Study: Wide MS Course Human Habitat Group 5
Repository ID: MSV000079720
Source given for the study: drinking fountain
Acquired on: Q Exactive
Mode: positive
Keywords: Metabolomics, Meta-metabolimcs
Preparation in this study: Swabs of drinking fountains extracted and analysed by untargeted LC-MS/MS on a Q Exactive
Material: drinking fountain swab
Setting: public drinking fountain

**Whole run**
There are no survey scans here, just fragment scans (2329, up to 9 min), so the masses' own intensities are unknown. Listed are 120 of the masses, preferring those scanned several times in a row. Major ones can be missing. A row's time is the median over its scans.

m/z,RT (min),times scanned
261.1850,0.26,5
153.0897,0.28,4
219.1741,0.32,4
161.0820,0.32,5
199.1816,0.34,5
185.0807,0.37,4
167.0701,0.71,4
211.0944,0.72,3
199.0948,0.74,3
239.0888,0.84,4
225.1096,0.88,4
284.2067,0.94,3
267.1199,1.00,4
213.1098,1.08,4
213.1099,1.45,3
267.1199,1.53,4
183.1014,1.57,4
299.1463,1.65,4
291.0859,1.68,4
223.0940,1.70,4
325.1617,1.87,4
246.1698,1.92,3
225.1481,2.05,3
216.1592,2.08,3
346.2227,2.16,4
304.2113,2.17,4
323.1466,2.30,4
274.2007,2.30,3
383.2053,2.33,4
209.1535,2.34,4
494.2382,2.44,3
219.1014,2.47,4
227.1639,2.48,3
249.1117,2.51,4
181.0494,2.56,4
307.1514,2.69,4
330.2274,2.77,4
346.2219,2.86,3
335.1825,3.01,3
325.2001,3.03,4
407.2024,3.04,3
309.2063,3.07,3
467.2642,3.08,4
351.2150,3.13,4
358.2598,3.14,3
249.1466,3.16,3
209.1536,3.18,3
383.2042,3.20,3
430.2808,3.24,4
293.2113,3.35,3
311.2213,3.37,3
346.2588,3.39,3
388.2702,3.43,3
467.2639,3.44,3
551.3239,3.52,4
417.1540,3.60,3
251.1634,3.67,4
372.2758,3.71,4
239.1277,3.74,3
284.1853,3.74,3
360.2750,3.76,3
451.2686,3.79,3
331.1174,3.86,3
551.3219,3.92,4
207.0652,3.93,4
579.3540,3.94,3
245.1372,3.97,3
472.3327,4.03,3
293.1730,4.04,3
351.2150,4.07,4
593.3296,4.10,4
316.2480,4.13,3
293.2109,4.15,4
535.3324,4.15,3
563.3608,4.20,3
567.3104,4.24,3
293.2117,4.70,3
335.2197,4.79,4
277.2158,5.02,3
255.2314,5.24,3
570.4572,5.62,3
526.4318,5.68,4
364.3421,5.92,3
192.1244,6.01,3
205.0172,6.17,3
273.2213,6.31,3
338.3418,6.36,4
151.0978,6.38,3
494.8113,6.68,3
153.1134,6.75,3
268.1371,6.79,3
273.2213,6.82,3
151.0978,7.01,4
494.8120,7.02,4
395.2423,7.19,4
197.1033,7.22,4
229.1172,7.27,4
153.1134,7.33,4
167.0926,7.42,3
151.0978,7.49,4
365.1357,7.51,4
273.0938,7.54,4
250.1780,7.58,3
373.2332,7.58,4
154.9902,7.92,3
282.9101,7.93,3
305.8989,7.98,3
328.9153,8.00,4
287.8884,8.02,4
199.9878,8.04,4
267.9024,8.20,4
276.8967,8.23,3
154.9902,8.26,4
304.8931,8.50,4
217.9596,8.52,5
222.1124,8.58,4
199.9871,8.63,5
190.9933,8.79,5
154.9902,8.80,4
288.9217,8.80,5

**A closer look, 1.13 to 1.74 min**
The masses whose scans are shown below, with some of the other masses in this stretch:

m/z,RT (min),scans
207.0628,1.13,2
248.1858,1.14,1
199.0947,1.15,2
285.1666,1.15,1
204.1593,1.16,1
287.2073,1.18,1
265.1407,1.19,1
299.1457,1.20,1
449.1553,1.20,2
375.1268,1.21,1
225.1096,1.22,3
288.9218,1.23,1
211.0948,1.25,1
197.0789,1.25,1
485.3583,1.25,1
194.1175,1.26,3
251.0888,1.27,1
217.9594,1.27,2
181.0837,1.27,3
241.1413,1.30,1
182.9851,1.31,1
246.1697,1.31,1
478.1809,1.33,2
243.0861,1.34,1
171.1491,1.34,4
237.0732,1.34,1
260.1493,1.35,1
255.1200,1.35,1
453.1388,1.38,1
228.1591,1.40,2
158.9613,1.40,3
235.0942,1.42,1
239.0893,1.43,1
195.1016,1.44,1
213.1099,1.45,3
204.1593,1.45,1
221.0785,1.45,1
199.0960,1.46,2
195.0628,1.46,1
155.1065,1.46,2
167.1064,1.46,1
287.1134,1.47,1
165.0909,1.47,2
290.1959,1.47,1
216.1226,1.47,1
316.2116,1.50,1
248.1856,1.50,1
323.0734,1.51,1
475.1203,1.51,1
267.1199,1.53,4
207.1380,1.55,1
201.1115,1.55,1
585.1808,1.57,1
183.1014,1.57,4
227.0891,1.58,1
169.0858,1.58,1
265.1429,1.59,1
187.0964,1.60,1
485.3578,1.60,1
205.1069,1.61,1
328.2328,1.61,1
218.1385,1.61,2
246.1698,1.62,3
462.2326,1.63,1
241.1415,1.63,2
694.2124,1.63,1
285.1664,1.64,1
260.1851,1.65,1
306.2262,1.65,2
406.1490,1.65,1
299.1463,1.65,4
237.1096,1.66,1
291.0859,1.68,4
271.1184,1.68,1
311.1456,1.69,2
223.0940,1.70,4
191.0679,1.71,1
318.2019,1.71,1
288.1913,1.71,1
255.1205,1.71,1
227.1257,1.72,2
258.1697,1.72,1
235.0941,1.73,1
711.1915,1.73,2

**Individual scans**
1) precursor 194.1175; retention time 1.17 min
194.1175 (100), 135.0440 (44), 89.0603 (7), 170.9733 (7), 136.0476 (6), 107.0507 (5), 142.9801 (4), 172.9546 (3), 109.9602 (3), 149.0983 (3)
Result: Losses from the precursor: C3H9N to 135.0440. Ion formula C11H16NO2+; adduct and structure open. A better scan would help confirm this.

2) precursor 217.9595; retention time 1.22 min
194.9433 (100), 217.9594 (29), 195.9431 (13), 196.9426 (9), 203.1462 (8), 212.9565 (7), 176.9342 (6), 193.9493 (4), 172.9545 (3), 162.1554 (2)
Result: Likely inorganic or metal-containing ion.

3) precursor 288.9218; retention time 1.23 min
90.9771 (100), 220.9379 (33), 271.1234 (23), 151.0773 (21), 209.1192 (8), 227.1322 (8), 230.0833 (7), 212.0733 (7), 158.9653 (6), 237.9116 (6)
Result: Likely inorganic or metal-containing ion. A better scan would help confirm this.

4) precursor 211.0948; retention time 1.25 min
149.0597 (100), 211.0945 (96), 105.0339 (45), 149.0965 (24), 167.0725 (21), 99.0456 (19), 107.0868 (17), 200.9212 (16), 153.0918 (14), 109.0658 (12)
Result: Tentative composition C9H16NaO4+. The call may need more than this one scan.

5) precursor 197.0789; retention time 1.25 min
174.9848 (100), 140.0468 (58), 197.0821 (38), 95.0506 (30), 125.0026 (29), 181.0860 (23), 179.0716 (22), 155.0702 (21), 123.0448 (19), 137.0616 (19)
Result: Tentative composition C8H14NaO4+. Some main peaks are unassigned, so the spectrum may be mixed.

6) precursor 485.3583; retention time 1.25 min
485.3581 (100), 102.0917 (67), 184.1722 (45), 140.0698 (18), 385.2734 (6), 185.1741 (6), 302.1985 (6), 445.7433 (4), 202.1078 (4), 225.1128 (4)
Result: Tentatively CC1(C)CC(OC(=O)CCC(=O)OC2CC(C)(C)N(CCO)C(C)(C)C2)CC(C)(C)N1CCO or a related isomer (C26H48N2O6, [M+H]+). A better scan would help confirm this.
Structure candidates for C26H48N2O6 [M+H]+, most likely first: CC1(C)CC(OC(=O)CCC(=O)OC2CC(C)(C)N(CCO)C(C)(C)C2)CC(C)(C)N1CCO 0.32 | CCON1C(C)(C)CC(OC(=O)CCC(=O)OC2CC(C)(C)N(OCC)C(C)(C)C2)CC1(C)C 0.05 | not listed 0.63

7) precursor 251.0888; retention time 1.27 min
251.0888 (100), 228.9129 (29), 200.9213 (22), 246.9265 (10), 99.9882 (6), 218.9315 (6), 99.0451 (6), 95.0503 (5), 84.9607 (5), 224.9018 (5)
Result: Tentative composition C11H16NaO5+. This ion alone may not settle the call.

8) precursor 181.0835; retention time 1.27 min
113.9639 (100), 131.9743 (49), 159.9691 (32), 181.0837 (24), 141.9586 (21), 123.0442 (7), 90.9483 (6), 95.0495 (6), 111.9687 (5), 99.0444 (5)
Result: Ion formula C8H14NaO3+; adduct and structure open. This ion alone may not settle the call. Some main peaks are unassigned, so the spectrum may be mixed.

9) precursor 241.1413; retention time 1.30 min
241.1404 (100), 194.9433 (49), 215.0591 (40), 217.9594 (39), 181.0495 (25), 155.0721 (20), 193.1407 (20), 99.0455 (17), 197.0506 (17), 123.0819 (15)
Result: Unknown.

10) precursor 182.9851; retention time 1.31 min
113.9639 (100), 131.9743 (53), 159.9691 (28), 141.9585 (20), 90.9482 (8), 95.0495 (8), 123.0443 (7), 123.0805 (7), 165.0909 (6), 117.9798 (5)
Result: Reads as iron adduct ion (FeC5H7N2O2+). A better scan would help confirm this.

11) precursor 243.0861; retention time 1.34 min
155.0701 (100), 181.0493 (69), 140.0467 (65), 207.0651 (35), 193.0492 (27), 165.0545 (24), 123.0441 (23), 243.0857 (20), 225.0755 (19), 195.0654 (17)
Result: C11H15O6+; most likely C11H14O6 as [M+H]+. No structure assigned. Class: Organooxygen compounds.
Structure candidates for C11H14O6 [M+H]+, most likely first: 2,3-dihydroxy-1-(4-hydroxy-3,5-dimethoxyphenyl)propan-1-one, COc1cc(C(=O)C(O)CO)cc(OC)c1O 0.48 | methyl 2-hydroxy-2-(4-hydroxy-3,5-dimethoxyphenyl)acetate, COC(=O)C(O)c1cc(OC)c(O)c(OC)c1 0.04 | not listed 0.48

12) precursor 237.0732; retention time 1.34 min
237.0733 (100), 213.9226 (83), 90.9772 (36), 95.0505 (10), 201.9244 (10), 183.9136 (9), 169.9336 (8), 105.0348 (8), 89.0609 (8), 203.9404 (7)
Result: Ion formula C10H14NaO5+; adduct and structure open. This ion alone may not settle the call.

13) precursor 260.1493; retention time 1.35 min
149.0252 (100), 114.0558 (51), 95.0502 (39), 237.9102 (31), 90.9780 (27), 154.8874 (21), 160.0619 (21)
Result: Tentative composition C12H22NO5+. Some main peaks are unassigned, so the spectrum may be mixed.

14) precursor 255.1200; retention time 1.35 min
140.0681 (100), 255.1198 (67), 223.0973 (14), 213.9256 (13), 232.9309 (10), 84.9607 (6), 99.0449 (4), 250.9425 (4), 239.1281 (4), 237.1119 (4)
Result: Tentative composition C11H20NaO5+. The call may need more than this one scan. Some main peaks are unassigned, so the spectrum may be mixed.

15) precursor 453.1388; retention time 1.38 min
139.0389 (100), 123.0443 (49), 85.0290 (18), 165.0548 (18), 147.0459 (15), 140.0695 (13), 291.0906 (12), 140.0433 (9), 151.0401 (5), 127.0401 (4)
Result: C21H25O11+; most likely C21H24O11 as [M+H]+. No structure assigned. Class: Flavonoids.
Structure candidates for C21H24O11 [M+H]+, most likely first: Catechin 7-O-glucopyranoside, OCC1OC(Oc2cc(O)c3c(c2)OC(c2ccc(O)c(O)c2)C(O)C3)C(O)C(O)C1O 0.50 | Catechin-5-O-glucoside, OCC1OC(Oc2cc(O)cc3c2CC(O)C(c2ccc(O)c(O)c2)O3)C(O)C(O)C1O 0.17 | Catechin 4'-O-glucopyranoside, OCC1OC(Oc2ccc(C3Oc4cc(O)cc(O)c4CC3O)cc2O)C(O)C(O)C1O 0.07 | Catechin 3'-glucoside, OCC1OC(Oc2cc(C3Oc4cc(O)cc(O)c4CC3O)ccc2O)C(O)C(O)C1O 0.05 | not listed 0.21

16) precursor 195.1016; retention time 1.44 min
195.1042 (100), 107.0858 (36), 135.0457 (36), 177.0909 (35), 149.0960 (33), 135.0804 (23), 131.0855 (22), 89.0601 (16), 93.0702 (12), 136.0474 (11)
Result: Losses from the precursor: H2O to 177.0909, CH2O2 to 149.0960, C2H4O2 to 135.0804, CH2O2 + H2O to 131.0855. By mass alone: 149.0960 C10H13O+, 135.0804 C9H11O+, 131.0855 C10H11+, 107.0858 C8H11+, 89.0601 C4H9O2+.

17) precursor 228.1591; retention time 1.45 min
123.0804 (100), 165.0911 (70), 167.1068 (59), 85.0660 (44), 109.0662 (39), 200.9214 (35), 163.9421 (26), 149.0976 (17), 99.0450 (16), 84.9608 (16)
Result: Ion formula C12H22NO3+; adduct and structure open. A better scan would help confirm this.

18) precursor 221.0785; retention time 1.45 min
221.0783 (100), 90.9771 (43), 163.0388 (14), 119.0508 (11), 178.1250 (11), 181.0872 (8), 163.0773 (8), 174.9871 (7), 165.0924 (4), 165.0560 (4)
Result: Tentative composition C10H14NaO4+. A better scan would help confirm this.

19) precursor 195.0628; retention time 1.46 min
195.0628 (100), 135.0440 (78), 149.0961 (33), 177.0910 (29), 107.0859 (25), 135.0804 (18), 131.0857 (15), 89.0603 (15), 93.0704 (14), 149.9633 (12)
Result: Tentative composition C8H12NaO4+. A better scan would help confirm this.

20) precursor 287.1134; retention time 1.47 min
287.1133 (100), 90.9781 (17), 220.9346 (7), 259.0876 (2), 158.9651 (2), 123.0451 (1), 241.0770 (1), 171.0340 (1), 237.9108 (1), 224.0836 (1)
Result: Tentative composition C13H19O7+. A better scan would help confirm this.

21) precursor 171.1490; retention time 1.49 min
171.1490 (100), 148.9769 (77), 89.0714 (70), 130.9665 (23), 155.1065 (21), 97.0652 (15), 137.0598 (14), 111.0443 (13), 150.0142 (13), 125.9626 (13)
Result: Tentative composition C9H19N2O+.

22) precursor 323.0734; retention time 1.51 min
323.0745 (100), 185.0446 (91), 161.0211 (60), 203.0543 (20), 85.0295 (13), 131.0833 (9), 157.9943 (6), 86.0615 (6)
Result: C13H16NaO8+; most likely C13H16O8 as [M+Na]+. No structure assigned. Class: Organooxygen compounds.
Structure candidates for C13H16O8 [M+Na]+, most likely first: Benzoic acid + 1O, O-Hex, O=C(O)c1ccccc1OC1OC(CO)C(O)C(O)C1O 0.10 | glucosyl salicylate, O=C(OC1OC(CO)C(O)C(O)C1O)c1ccccc1O 0.07 | not listed 0.83

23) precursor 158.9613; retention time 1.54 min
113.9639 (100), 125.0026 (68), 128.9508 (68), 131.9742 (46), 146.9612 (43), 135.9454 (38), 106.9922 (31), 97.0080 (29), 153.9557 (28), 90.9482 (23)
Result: Likely salt cluster ion.

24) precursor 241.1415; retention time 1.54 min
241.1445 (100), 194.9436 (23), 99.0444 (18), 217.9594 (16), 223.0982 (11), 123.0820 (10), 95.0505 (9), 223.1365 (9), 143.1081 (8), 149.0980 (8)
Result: Unknown.

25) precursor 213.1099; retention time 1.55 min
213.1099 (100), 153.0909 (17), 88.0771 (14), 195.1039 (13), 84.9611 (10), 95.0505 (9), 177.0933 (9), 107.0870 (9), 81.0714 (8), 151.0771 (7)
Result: Not annotated.

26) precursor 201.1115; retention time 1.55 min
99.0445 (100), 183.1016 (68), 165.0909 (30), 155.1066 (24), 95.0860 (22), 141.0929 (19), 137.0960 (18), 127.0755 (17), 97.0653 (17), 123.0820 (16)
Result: Ion formula C10H17O4+; adduct and structure open.

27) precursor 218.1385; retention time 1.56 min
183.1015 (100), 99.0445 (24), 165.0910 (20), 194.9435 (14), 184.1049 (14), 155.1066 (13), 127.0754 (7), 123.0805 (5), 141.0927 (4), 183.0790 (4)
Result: C10H20NO4+; most likely C10H16O4 as [M+NH4]+. No structure assigned.
Structure candidates for C10H16O4 [M+NH4]+, most likely first: 6,9-dioxo-decanoic acid, CC(=O)CCC(=O)CCCCC(=O)O 0.18 | not listed 0.82

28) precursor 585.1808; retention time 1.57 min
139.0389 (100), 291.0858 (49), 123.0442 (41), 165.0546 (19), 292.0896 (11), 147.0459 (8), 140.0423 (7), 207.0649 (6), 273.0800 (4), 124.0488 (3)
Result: Ion formula C26H33O15+; adduct and structure open. Class: Flavonoids.

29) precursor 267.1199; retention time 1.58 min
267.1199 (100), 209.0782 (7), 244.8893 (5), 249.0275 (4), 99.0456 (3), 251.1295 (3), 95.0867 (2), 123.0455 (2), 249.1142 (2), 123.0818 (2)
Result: Tentative composition C12H20NaO5+. A better scan would help confirm this.

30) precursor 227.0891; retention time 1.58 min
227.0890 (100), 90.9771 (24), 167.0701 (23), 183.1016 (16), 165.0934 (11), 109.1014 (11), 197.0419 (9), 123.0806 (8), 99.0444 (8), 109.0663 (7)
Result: Ion formula C9H16NaO5+; adduct and structure open. This ion alone may not settle the call.

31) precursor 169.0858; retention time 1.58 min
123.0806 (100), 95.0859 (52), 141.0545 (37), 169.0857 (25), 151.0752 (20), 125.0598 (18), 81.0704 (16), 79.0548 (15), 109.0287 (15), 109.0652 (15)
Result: Ion formula C9H13O3+; adduct and structure open.

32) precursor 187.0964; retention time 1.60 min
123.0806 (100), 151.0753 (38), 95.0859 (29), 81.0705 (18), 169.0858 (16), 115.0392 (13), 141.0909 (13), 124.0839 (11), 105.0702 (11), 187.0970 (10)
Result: Ion formula C9H15O4+; adduct and structure open.

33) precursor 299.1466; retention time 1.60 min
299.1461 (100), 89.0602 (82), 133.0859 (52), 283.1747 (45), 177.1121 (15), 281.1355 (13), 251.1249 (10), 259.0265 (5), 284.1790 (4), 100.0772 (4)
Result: Losses from the precursor: H2O to 281.1355. Tentative composition C13H24NaO6+. A better scan would help confirm this.

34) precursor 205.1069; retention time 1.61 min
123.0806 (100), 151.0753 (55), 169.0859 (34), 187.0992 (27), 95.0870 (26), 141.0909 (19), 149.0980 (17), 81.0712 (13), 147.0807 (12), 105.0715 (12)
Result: Ion formula C9H17O5+; adduct and structure open. This ion alone may not settle the call.

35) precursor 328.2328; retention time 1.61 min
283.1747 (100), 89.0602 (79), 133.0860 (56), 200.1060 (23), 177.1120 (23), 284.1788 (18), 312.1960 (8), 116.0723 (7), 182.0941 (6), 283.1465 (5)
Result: Losses from the precursor: C2H7N to 283.1747. [M+NH4]+ of C14H30O7; best candidate, uncertain: CCOCCOCCOCCOCCOCCOCCO. Class: Organooxygen compounds.
Structure candidates for C14H30O7 [M+NH4]+, most likely first: CCOCCOCCOCCOCCOCCOCCO 0.60 | not listed 0.40

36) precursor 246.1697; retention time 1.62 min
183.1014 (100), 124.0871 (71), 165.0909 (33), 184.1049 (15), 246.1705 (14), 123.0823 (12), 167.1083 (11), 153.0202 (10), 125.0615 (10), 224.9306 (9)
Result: Ion formula C12H24NO4+; adduct and structure open. A better scan would help confirm this.

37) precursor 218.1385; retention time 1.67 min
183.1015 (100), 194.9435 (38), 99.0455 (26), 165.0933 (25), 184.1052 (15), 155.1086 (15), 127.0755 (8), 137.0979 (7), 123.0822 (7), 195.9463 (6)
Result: Losses from the precursor: H2O + NH3 to 183.1015. Ion formula C10H20NO4+; adduct and structure open. A better scan would help confirm this.

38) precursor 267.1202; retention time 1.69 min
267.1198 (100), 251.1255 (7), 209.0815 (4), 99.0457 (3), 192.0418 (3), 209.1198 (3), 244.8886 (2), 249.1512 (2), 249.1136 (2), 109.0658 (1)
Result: Tentative composition C12H20NaO5+.

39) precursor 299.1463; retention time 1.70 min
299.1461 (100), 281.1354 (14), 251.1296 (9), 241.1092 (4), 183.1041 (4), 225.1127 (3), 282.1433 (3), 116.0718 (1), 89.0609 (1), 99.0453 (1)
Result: Losses from the precursor: H2O to 281.1354. Tentative composition C13H24NaO6+.

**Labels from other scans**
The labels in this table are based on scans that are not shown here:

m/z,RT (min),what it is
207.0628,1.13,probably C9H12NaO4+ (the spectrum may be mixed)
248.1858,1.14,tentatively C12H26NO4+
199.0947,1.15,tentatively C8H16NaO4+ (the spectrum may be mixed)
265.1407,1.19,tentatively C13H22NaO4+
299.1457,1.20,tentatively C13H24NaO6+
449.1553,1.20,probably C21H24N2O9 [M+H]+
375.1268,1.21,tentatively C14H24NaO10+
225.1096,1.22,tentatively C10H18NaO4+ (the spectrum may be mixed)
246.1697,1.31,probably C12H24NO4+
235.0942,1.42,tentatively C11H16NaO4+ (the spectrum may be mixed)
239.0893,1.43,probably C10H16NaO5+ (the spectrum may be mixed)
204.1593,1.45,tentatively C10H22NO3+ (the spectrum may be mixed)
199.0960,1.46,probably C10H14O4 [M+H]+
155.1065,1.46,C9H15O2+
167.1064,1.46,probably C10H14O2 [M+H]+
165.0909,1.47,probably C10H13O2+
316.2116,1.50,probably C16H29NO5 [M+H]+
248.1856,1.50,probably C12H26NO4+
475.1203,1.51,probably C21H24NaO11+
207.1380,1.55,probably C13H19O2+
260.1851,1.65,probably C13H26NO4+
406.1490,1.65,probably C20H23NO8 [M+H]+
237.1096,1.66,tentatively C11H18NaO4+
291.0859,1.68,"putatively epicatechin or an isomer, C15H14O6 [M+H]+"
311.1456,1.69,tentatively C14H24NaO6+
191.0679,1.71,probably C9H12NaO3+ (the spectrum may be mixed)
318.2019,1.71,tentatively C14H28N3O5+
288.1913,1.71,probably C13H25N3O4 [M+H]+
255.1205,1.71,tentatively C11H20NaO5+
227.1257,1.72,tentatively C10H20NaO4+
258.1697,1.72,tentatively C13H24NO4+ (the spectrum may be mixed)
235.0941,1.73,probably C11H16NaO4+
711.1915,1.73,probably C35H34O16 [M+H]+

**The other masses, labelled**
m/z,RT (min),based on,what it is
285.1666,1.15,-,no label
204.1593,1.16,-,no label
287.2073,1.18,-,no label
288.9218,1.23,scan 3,probably an inorganic or metal-containing ion
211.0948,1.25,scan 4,tentatively C9H16NaO4+
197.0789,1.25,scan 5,tentatively C8H14NaO4+ (the spectrum may be mixed)
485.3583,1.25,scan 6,"tentatively CC1(C)CC(OC(=O)CCC(=O)OC2CC(C)(C)N(CCO)C(C)(C)C2)CC(C)(C)N1CCO or an isomer, C26H48N2O6 [M+H]+, usually a lab contaminant"
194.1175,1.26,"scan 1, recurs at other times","probably C11H16NO2+ (perhaps background, or a peak's tail)"
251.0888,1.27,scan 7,tentatively C11H16NaO5+
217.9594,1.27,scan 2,probably an inorganic or metal-containing ion
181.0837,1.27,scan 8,probably C8H14NaO3+ (the spectrum may be mixed)
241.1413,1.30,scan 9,no label
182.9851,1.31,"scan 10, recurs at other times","probably an iron adduct ion (perhaps background, or a peak's tail)"
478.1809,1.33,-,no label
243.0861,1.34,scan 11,probably C11H14O6 [M+H]+
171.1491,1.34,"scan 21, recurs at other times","tentatively C9H19N2O+ (perhaps background, or a peak's tail)"
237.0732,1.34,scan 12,probably C10H14NaO5+
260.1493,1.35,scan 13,tentatively C12H22NO5+ (the spectrum may be mixed)
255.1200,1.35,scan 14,tentatively C11H20NaO5+ (the spectrum may be mixed)
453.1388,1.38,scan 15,probably C21H24O11 [M+H]+
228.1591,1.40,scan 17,probably C12H22NO3+
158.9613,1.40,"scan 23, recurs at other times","probably a salt cluster ion (perhaps background, or a peak's tail)"
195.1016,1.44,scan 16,no label
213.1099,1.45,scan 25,no label
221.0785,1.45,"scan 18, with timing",probably [M+Na]+ of the molecule that gives 199.0960 (C10H14O4)
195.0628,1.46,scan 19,tentatively C8H12NaO4+
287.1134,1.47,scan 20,tentatively C13H19O7+
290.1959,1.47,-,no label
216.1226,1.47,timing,probably [M+NH4]+ of the molecule that gives 199.0960 (C10H14O4)
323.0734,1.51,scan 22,probably C13H16O8 [M+Na]+
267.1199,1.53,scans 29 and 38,tentatively C12H20NaO5+
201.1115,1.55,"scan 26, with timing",probably [M+H]+ of the molecule that gives 218.1385 (C10H16O4)
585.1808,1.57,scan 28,C26H33O15+
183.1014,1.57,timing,probably [M+H-H2O]+ of the molecule that gives 218.1385 (C10H16O4)
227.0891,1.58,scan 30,probably C9H16NaO5+
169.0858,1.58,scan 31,C9H13O3+
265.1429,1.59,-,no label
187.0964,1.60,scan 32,C9H15O4+
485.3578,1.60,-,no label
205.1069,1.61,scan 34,probably C9H17O5+
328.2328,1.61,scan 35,"tentatively CCOCCOCCOCCOCCOCCOCCO, C14H30O7 [M+NH4]+, usually a lab contaminant"
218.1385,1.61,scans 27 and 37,probably C10H16O4 [M+NH4]+
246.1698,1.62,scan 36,probably C12H24NO4+
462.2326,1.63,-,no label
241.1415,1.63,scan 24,no label
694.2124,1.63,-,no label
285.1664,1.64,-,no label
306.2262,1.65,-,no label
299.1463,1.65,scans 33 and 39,tentatively C13H24NaO6+
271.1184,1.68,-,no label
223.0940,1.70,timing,probably [M+Na]+ of the molecule that gives 218.1385 (C10H16O4)

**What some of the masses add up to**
- At 1.46 min, 3 masses probably come from one molecule, C10H14O4: 199.0960 [M+H]+, 221.0785 [M+Na]+ and 216.1226 [M+NH4]+.
- At 1.61 min, 4 masses probably come from one molecule, C10H16O4: 218.1385 [M+NH4]+, 201.1115 [M+H]+, 223.0940 [M+Na]+ and 183.1014 [M+H-H2O]+.